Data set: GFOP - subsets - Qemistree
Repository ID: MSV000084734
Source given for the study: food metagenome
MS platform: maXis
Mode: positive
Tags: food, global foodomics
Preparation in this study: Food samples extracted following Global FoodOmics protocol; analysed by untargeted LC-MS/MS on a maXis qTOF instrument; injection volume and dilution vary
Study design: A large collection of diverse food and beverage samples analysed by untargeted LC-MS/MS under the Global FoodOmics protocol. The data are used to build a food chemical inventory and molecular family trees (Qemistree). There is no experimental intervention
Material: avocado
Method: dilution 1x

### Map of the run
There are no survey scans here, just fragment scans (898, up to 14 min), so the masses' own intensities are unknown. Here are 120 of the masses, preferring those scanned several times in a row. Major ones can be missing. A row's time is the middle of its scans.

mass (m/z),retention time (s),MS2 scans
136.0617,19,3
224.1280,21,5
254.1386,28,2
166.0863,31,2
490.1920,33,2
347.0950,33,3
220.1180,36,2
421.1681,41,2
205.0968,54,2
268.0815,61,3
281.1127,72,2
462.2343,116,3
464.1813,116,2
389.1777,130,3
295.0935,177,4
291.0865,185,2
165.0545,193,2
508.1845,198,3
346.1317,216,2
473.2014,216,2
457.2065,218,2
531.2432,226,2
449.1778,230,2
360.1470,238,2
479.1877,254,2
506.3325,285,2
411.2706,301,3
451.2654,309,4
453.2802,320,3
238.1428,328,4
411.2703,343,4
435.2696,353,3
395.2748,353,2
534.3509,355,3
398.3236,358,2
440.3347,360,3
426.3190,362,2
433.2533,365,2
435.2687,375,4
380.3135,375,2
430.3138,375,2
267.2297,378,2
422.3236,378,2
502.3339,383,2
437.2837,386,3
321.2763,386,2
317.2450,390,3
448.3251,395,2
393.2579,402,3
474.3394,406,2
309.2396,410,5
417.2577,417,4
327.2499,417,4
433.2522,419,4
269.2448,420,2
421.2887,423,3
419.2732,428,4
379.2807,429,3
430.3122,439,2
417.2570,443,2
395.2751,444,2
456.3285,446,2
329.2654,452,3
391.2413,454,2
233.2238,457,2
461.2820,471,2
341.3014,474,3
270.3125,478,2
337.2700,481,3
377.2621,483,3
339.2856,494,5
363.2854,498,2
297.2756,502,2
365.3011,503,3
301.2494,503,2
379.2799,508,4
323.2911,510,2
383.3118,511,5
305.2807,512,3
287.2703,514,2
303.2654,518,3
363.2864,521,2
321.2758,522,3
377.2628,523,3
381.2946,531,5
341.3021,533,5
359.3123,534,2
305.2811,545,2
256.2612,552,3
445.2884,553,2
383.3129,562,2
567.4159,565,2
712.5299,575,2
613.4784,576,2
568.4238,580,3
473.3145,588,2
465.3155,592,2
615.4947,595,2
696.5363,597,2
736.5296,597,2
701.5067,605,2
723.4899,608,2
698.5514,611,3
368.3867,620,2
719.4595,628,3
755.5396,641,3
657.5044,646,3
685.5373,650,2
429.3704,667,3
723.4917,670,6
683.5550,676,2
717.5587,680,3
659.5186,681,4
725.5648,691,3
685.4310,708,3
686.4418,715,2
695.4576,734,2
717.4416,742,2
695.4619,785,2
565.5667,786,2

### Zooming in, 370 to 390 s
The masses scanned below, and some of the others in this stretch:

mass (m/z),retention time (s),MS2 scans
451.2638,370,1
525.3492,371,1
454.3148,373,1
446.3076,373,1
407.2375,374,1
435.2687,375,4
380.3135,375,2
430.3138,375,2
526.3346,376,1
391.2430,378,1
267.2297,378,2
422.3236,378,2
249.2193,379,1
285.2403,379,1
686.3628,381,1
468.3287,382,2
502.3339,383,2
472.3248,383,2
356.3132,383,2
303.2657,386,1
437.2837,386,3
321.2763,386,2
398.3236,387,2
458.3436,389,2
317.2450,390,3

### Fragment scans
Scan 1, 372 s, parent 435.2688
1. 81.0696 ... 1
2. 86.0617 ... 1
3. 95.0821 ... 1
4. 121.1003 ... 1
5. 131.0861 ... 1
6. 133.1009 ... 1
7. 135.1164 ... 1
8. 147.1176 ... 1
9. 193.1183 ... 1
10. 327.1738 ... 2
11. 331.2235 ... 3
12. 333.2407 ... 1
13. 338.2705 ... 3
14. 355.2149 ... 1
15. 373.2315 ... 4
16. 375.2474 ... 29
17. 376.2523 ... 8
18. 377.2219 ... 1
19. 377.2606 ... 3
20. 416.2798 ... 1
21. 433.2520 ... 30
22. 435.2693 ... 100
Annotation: Best ion formula, uncertain: C23H40NaO6+.

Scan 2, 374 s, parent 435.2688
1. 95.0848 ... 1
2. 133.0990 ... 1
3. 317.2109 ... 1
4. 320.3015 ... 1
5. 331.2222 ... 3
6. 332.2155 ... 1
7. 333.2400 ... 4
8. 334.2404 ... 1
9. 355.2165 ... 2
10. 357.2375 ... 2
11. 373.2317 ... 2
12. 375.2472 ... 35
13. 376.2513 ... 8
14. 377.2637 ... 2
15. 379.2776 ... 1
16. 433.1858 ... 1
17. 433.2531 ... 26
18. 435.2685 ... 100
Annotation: C23H40NaO6+; most likely C23H40O6 as [M+Na]+. No structure assigned.
Annotated peaks:
  435.2685 C23H40NaO6+ precursor
  379.2776 C21H40NaO4+
  377.2637 C21H38NaO4+
  375.2472 C21H36NaO4+
  373.2317 C21H34NaO4+
  357.2375 C21H34NaO3+
  331.2222 C19H32NaO3+

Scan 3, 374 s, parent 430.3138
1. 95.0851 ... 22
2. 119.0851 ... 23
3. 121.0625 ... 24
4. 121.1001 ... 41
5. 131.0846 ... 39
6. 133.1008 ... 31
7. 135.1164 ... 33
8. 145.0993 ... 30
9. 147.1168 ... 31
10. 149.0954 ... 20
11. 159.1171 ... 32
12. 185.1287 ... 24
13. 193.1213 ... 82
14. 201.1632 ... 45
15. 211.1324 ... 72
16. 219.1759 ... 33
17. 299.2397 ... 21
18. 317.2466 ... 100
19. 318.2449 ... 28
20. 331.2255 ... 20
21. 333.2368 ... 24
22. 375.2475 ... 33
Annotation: Elutes with scan 2, and together they fit one molecule, C23H40O6, as [M+Na]+ there and [M+NH4]+ here. That would make the ion C23H44NO6+.
Annotated peaks:
  331.2255 C21H31O3+
  318.2449 C20H32NO2+
  317.2466 C21H33O2+
  299.2397 C21H31O+
  219.1759 C15H23O+
  211.1324 C12H19O3+
  201.1632 C15H21+
  193.1213 C12H17O2+
  159.1171 C12H15+
  149.0954 C10H13O+
  147.1168 C11H15+
  145.0993 C11H13+
  135.1164 C10H15+
  133.1008 C10H13+
  131.0846 C10H11+
  121.1001 C9H13+
  119.0851 C9H11+
  95.0851 C7H11+

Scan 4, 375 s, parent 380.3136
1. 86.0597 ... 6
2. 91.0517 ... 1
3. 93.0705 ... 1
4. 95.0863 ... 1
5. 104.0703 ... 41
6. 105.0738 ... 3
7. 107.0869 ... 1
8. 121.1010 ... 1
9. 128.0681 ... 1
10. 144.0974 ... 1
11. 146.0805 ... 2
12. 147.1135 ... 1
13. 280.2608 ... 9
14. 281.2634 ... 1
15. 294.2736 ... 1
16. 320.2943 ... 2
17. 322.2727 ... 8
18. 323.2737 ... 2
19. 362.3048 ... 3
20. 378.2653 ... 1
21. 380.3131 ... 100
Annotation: Composition C23H42NO3+; not identified further.
Annotated peaks:
  380.3131 C23H42NO3+ precursor
  362.3048 C23H40NO2+
  322.2727 C20H36NO2+
  320.2943 C21H38NO+
  280.2608 C18H34NO+
  146.0805 C6H12NO3+
  104.0703 C4H10NO2+
  86.0597 C4H8NO+

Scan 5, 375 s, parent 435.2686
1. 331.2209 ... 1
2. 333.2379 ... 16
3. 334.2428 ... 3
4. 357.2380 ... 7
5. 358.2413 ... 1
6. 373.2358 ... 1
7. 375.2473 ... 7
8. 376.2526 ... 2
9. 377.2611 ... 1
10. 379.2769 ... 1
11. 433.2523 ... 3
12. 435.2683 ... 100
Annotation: C23H40NaO6+; most likely C23H40O6 as [M+Na]+. No structure assigned.
Annotated peaks:
  435.2683 C23H40NaO6+ precursor
  375.2473 C21H36NaO4+
  333.2379 C19H34NaO3+

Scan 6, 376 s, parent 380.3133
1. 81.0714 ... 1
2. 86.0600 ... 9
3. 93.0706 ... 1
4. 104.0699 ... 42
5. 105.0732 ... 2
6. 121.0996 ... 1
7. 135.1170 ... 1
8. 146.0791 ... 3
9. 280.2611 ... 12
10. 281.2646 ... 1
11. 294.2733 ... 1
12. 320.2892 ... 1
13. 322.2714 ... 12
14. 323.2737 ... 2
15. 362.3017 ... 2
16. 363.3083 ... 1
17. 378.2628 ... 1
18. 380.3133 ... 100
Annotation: Composition C23H42NO3+; not identified further.
Annotated peaks:
  380.3133 C23H42NO3+ precursor
  362.3017 C23H40NO2+
  322.2714 C20H36NO2+
  280.2611 C18H34NO+
  104.0699 C4H10NO2+
  86.0600 C4H8NO+

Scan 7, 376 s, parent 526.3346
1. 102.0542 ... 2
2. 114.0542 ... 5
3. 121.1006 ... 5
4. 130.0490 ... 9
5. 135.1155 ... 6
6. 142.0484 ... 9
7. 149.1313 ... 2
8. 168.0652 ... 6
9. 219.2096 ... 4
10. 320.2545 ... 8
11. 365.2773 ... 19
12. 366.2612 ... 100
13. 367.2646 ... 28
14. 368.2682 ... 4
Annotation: Ranked ion formulas (unconfirmed): C28H48NO8+, score 0.37; C26H49NNaO8+, score 0.12; C32H48NO3S+, score 0.09. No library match.

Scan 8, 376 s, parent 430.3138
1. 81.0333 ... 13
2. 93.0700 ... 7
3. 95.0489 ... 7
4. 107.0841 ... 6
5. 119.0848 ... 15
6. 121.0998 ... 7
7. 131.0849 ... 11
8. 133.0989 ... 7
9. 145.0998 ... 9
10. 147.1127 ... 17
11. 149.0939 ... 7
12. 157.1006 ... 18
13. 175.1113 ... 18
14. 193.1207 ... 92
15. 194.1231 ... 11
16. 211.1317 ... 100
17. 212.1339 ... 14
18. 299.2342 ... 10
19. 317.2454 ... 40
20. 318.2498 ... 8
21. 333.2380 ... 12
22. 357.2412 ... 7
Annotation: Comes out with scan 2, and the two masses fit one molecule, C23H40O6, as [M+Na]+ there and [M+NH4]+ here. The ion is then C23H44NO6+.
Annotated peaks:
  317.2454 C21H33O2+
  299.2342 C21H31O+
  211.1317 C12H19O3+
  193.1207 C12H17O2+
  175.1113 C12H15O+
  157.1006 C12H13+
  145.0998 C11H13+
  131.0849 C10H11+
  121.0998 C9H13+
  119.0848 C9H11+
  107.0841 C8H11+
  95.0489 C6H7O+
  93.0700 C7H9+
  81.0333 C5H5O+

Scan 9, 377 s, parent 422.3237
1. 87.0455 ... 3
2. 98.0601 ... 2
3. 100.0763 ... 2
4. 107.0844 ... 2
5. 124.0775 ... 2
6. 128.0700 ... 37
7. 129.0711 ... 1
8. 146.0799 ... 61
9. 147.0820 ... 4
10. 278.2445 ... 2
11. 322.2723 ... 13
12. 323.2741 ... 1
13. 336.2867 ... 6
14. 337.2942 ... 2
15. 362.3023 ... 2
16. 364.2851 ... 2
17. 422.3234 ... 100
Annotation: Best ion formula, uncertain: C25H44NO4+.
Annotated peaks:
  422.3234 C25H44NO4+ precursor
  336.2867 C21H38NO2+
  322.2723 C20H36NO2+
  146.0799 C6H12NO3+
  128.0700 C6H10NO2+
  87.0455 C4H7O2+

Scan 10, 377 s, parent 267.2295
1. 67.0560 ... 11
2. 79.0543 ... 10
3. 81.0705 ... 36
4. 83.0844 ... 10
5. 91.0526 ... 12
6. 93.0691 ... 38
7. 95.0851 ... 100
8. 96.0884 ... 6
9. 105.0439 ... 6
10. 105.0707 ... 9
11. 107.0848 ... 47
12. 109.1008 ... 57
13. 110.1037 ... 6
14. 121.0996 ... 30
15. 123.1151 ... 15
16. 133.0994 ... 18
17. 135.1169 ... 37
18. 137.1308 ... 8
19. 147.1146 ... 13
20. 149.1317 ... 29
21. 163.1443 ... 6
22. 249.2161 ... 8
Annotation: Composition C17H31O2+; not identified further.
Annotated peaks:
  149.1317 C11H17+
  137.1308 C10H17+
  135.1169 C10H15+
  133.0994 C10H13+
  123.1151 C9H15+
  121.0996 C9H13+
  109.1008 C8H13+
  107.0848 C8H11+
  105.0707 C8H9+
  95.0851 C7H11+
  93.0691 C7H9+
  91.0526 C7H7+
  83.0844 C6H11+
  81.0705 C6H9+
  79.0543 C6H7+
  67.0560 C5H7+

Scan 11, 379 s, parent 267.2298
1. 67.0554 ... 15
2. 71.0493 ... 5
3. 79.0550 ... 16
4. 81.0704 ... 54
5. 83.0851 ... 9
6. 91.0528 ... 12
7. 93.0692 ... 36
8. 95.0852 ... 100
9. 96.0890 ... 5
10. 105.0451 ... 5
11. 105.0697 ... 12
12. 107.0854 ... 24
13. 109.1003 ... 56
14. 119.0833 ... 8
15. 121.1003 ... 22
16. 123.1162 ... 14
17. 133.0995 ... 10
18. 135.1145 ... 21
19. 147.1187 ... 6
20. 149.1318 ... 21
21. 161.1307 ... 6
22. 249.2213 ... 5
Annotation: Composition C17H31O2+; not identified further.
Annotated peaks:
  249.2213 C17H29O+
  149.1318 C11H17+
  133.0995 C10H13+
  123.1162 C9H15+
  121.1003 C9H13+
  109.1003 C8H13+
  107.0854 C8H11+
  105.0697 C8H9+
  95.0852 C7H11+
  93.0692 C7H9+
  91.0528 C7H7+
  83.0851 C6H11+
  81.0704 C6H9+
  79.0550 C6H7+
  71.0493 C4H7O+
  67.0554 C5H7+

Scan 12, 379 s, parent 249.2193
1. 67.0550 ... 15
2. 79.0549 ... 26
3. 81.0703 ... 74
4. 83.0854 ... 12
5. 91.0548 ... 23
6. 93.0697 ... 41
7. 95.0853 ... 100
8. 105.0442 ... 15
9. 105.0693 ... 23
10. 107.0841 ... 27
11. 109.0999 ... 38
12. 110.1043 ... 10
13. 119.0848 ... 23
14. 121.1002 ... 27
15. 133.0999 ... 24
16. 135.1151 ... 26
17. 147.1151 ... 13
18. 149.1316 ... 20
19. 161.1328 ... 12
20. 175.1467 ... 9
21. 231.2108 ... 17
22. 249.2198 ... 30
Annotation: Composition C17H29O+; not identified further.
Annotated peaks:
  249.2198 C17H29O+ precursor
  231.2108 C17H27+
  175.1467 C13H19+
  161.1328 C12H17+
  149.1316 C11H17+
  147.1151 C11H15+
  135.1151 C10H15+
  133.0999 C10H13+
  121.1002 C9H13+
  119.0848 C9H11+
  109.0999 C8H13+
  107.0841 C8H11+
  105.0693 C8H9+
  95.0853 C7H11+
  93.0697 C7H9+
  91.0548 C7H7+
  83.0854 C6H11+
  81.0703 C6H9+
  79.0549 C6H7+
  67.0550 C5H7+

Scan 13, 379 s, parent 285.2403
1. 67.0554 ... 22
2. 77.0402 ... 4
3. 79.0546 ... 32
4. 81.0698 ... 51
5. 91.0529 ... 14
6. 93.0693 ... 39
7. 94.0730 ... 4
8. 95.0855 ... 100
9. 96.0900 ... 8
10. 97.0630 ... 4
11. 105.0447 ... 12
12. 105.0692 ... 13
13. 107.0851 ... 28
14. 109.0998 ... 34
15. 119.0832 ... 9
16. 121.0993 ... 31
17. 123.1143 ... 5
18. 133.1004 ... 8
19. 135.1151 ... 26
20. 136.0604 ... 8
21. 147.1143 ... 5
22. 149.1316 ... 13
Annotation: Composition C17H33O3+; not identified further.
Annotated peaks:
  149.1316 C11H17+
  135.1151 C10H15+
  133.1004 C10H13+
  121.0993 C9H13+
  109.0998 C8H13+
  107.0851 C8H11+
  105.0692 C8H9+
  95.0855 C7H11+
  93.0693 C7H9+
  91.0529 C7H7+
  81.0698 C6H9+
  79.0546 C6H7+
  67.0554 C5H7+

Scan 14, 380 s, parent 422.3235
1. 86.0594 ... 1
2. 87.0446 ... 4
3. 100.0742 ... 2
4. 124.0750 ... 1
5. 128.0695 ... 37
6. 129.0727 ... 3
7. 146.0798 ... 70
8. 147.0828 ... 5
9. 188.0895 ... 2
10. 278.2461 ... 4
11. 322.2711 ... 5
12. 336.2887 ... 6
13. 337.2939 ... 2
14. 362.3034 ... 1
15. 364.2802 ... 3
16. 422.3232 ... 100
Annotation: Best ion formula, uncertain: C25H44NO4+.
Annotated peaks:
  422.3232 C25H44NO4+ precursor
  336.2887 C21H38NO2+
  322.2711 C20H36NO2+
  278.2461 C18H32NO+
  146.0798 C6H12NO3+
  128.0695 C6H10NO2+
  87.0446 C4H7O2+

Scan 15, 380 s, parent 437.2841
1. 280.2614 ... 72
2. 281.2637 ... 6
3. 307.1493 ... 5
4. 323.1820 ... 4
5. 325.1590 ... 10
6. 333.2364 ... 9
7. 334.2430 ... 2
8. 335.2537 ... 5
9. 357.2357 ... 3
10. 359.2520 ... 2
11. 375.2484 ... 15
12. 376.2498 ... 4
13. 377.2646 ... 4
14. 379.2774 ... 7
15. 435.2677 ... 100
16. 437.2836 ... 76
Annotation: Ranked ion formulas (unconfirmed): C20H41N2O8+, score 0.17. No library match.

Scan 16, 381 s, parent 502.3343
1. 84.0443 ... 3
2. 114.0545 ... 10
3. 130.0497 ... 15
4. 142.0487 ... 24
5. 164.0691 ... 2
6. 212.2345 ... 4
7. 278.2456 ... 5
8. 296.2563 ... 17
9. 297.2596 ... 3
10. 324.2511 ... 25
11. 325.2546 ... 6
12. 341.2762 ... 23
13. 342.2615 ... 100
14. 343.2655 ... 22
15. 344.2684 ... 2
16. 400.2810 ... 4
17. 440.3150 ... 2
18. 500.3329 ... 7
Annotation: Best ion formula, uncertain: C24H49NNaO8+. This ion alone may not settle the call.
Annotated peaks:
  324.2511 C17H35NNaO3+
  278.2456 C16H33NNaO+
  130.0497 C5H8NO3+
  114.0545 C5H8NO2+

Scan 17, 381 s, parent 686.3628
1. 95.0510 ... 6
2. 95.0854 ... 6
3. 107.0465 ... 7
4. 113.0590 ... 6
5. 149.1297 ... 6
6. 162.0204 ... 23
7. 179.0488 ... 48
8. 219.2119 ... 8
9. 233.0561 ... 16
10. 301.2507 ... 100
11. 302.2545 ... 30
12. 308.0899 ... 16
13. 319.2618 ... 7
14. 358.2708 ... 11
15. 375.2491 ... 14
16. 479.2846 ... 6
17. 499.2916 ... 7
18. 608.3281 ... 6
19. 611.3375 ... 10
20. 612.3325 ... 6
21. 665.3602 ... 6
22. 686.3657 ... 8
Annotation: C33H56N3O10S+; most likely C33H55N3O10S as [M+H]+. No structure assigned. This scan alone may not settle the call.
Annotated peaks:
  686.3657 C33H56N3O10S+ precursor
  612.3325 C30H50N3O8S+
  611.3375 C31H51N2O8S+
  608.3281 C32H50NO8S+
  233.0561 C11H9N2O4+
  219.2119 C16H27+
  162.0204 C5H8NO3S+
  149.1297 C6H17N2O2+
  113.0590 C6H9O2+
  107.0465 C2H7N2O3+
  95.0854 C7H11+
  95.0510 C6H7O+

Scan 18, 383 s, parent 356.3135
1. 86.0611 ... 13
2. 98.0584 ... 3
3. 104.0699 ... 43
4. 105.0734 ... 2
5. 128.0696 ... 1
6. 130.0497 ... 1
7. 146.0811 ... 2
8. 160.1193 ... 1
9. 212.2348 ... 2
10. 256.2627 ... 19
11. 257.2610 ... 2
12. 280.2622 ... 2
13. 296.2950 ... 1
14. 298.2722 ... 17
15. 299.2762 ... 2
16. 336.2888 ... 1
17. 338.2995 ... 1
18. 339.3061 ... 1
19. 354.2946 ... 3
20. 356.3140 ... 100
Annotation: Composition C21H42NO3+; not identified further.
Annotated peaks:
  356.3140 C21H42NO3+ precursor
  298.2722 C18H36NO2+
  280.2622 C18H34NO+
  256.2627 C16H34NO+
  104.0699 C4H10NO2+
  98.0584 C5H8NO+
  86.0611 C4H8NO+

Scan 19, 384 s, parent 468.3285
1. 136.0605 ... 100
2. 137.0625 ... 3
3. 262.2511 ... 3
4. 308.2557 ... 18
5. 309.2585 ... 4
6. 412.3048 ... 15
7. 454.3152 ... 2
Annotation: Ranked ion formulas (unconfirmed): C26H46NO6+, score 0.40. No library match.

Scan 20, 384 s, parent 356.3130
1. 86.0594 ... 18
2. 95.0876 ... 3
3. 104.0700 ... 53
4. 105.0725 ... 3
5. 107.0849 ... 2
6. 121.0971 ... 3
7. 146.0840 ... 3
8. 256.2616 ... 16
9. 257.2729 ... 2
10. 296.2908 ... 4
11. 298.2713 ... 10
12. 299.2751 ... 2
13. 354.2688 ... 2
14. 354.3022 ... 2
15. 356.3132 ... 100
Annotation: Composition C21H42NO3+; not identified further.
Annotated peaks:
  356.3132 C21H42NO3+ precursor
  298.2713 C18H36NO2+
  256.2616 C16H34NO+
  104.0700 C4H10NO2+
  86.0594 C4H8NO+

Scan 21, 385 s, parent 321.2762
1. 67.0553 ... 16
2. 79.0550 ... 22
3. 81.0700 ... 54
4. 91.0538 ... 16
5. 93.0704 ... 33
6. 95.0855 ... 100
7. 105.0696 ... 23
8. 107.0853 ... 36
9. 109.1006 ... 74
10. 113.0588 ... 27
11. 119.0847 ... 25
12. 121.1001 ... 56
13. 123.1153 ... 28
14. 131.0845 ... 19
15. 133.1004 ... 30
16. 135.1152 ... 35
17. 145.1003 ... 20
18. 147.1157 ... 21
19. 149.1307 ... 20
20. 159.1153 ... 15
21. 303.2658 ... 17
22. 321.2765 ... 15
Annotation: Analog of FA 20:2; mass difference +12.0000, +C. Ion C21H37O2+, neutral C21H36O2. The link is tentative.
Annotated peaks:
  321.2765 C21H37O2+ precursor
  303.2658 C21H35O+
  159.1153 C12H15+
  149.1307 C11H17+
  147.1157 C11H15+
  145.1003 C11H13+
  135.1152 C10H15+
  133.1004 C10H13+
  131.0845 C10H11+
  123.1153 C9H15+
  121.1001 C9H13+
  119.0847 C9H11+
  109.1006 C8H13+
  107.0853 C8H11+
  105.0696 C8H9+
  95.0855 C7H11+
  93.0704 C7H9+
  91.0538 C7H7+
  81.0700 C6H9+
  79.0550 C6H7+
  67.0553 C5H7+

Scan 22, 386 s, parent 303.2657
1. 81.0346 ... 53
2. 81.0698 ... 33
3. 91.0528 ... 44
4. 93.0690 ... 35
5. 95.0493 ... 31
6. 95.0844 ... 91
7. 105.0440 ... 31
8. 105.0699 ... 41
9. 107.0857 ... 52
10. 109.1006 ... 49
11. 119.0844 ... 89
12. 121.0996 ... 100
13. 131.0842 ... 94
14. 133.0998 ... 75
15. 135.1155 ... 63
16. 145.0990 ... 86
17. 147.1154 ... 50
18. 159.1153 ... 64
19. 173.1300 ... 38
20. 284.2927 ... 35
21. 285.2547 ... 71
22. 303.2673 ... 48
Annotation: Composition C21H35O+; not identified further.
Annotated peaks:
  303.2673 C21H35O+ precursor
  285.2547 C21H33+
  159.1153 C12H15+
  147.1154 C11H15+
  135.1155 C10H15+
  133.0998 C10H13+
  131.0842 C10H11+
  121.0996 C9H13+
  119.0844 C9H11+
  109.1006 C8H13+
  107.0857 C8H11+
  105.0699 C8H9+
  95.0844 C7H11+
  95.0493 C6H7O+
  93.0690 C7H9+
  91.0528 C7H7+
  81.0698 C6H9+
  81.0346 C5H5O+

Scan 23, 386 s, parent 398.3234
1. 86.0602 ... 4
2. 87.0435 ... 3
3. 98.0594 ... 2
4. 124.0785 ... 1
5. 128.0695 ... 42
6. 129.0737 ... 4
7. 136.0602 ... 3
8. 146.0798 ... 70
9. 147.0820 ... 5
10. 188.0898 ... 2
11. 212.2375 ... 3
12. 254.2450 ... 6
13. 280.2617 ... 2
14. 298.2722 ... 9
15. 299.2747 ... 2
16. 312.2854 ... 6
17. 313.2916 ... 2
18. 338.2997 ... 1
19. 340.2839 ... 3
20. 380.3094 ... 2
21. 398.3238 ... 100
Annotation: Best ion formula, uncertain: C23H44NO4+.
Annotated peaks:
  398.3238 C23H44NO4+ precursor
  340.2839 C20H38NO3+
  298.2722 C18H36NO2+
  254.2450 C16H32NO+
  146.0798 C6H12NO3+
  136.0602 C4H10NO4+
  128.0695 C6H10NO2+
  87.0435 C4H7O2+
  86.0602 C4H8NO+

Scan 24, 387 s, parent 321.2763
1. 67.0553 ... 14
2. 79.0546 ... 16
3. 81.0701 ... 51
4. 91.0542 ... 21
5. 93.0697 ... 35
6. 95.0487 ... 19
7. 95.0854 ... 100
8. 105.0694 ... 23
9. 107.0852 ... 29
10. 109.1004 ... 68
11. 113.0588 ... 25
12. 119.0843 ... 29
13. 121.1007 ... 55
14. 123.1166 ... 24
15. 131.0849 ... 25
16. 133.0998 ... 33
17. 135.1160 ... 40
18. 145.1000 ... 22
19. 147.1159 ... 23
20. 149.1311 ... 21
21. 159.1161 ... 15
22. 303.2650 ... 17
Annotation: Composition C21H37O2+; not identified further.
Structure candidates for C21H38O3 [M+H-H2O]+, most likely first:
  1,2-dihydroxyhenicosa-12,15-dien-4-one, CCCCCC=CCC=CCCCCCCCC(=O)CC(O)CO (0.10)
  something else (0.90)
Annotated peaks:
  303.2650 C21H35O+
  159.1161 C12H15+
  149.1311 C11H17+
  147.1159 C11H15+
  145.1000 C11H13+
  135.1160 C10H15+
  133.0998 C10H13+
  131.0849 C10H11+
  123.1166 C9H15+
  121.1007 C9H13+
  119.0843 C9H11+
  113.0588 C6H9O2+
  109.1004 C8H13+
  107.0852 C8H11+
  105.0694 C8H9+
  95.0854 C7H11+
  95.0487 C6H7O+
  93.0697 C7H9+
  91.0542 C7H7+
  81.0701 C6H9+
  79.0546 C6H7+
  67.0553 C5H7+

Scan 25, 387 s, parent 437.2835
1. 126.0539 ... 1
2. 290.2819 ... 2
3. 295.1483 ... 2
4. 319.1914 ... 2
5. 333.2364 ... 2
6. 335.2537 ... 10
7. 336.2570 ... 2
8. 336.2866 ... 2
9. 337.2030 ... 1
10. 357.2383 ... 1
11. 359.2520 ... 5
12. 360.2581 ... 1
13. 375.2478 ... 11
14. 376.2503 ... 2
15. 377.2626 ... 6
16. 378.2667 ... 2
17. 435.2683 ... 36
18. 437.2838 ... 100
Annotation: Best ion formula, uncertain: C23H42NaO6+.

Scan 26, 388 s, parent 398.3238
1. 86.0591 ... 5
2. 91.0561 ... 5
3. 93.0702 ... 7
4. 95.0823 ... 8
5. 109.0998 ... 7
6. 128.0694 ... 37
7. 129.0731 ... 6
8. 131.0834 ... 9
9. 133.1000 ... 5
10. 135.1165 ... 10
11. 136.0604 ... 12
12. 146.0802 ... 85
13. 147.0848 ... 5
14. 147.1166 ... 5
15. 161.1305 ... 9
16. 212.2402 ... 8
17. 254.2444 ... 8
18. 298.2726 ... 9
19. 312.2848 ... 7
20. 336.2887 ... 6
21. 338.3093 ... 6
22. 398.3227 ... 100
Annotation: Best ion formula, uncertain: C23H44NO4+.
Annotated peaks:
  398.3227 C23H44NO4+ precursor
  336.2887 C21H38NO2+
  298.2726 C18H36NO2+
  161.1305 C12H17+
  147.1166 C11H15+
  146.0802 C6H12NO3+
  136.0604 C4H10NO4+
  135.1165 C10H15+
  133.1000 C10H13+
  128.0694 C6H10NO2+
  109.0998 C8H13+
  93.0702 C7H9+
  91.0561 C7H7+
  86.0591 C4H8NO+

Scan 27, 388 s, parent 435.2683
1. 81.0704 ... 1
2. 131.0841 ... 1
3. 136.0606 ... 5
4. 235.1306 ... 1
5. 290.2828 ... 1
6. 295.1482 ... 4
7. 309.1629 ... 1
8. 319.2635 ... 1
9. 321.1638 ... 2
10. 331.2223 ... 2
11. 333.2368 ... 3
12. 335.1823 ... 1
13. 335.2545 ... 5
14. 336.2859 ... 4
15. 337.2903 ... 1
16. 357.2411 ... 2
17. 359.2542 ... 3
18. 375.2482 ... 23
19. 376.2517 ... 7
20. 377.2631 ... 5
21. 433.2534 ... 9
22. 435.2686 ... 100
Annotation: C23H40NaO6+; most likely C23H40O6 as [M+Na]+. No structure assigned. This scan alone may not settle the call.
Annotated peaks:
  435.2686 C23H40NaO6+ precursor
  377.2631 C21H38NaO4+
  375.2482 C21H36NaO4+
  335.1823 C17H28NaO5+
  333.2368 C19H34NaO3+
  331.2223 C19H32NaO3+
  321.1638 C16H26NaO5+
  295.1482 C14H24NaO5+
  81.0704 C6H9+

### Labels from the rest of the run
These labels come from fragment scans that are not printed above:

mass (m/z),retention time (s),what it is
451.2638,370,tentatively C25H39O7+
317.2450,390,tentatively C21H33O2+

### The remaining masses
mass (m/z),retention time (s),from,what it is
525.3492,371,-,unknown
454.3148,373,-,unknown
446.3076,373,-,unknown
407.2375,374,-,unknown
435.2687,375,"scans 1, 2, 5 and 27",probably C23H40O6 [M+Na]+
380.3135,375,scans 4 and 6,C23H42NO3+
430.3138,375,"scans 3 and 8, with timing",probably [M+NH4]+ of the molecule that gives 435.2687 (C23H40O6)
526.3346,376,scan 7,unknown
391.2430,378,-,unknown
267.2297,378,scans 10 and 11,C17H31O2+
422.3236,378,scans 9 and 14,tentatively C25H44NO4+
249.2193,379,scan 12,C17H29O+
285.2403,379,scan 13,C17H33O3+
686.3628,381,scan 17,probably C33H55N3O10S [M+H]+
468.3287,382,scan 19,unknown
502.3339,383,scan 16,tentatively C24H49NNaO8+
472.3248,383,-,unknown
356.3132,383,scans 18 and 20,C21H42NO3+
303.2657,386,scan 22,C21H35O+
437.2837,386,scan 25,tentatively C23H42NaO6+
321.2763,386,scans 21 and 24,C21H37O2+
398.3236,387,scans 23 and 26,tentatively C23H44NO4+
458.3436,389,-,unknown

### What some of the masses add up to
- At 375 s, 2 masses probably come from one molecule, C23H40O6: 435.2687 [M+Na]+ and 430.3138 [M+NH4]+.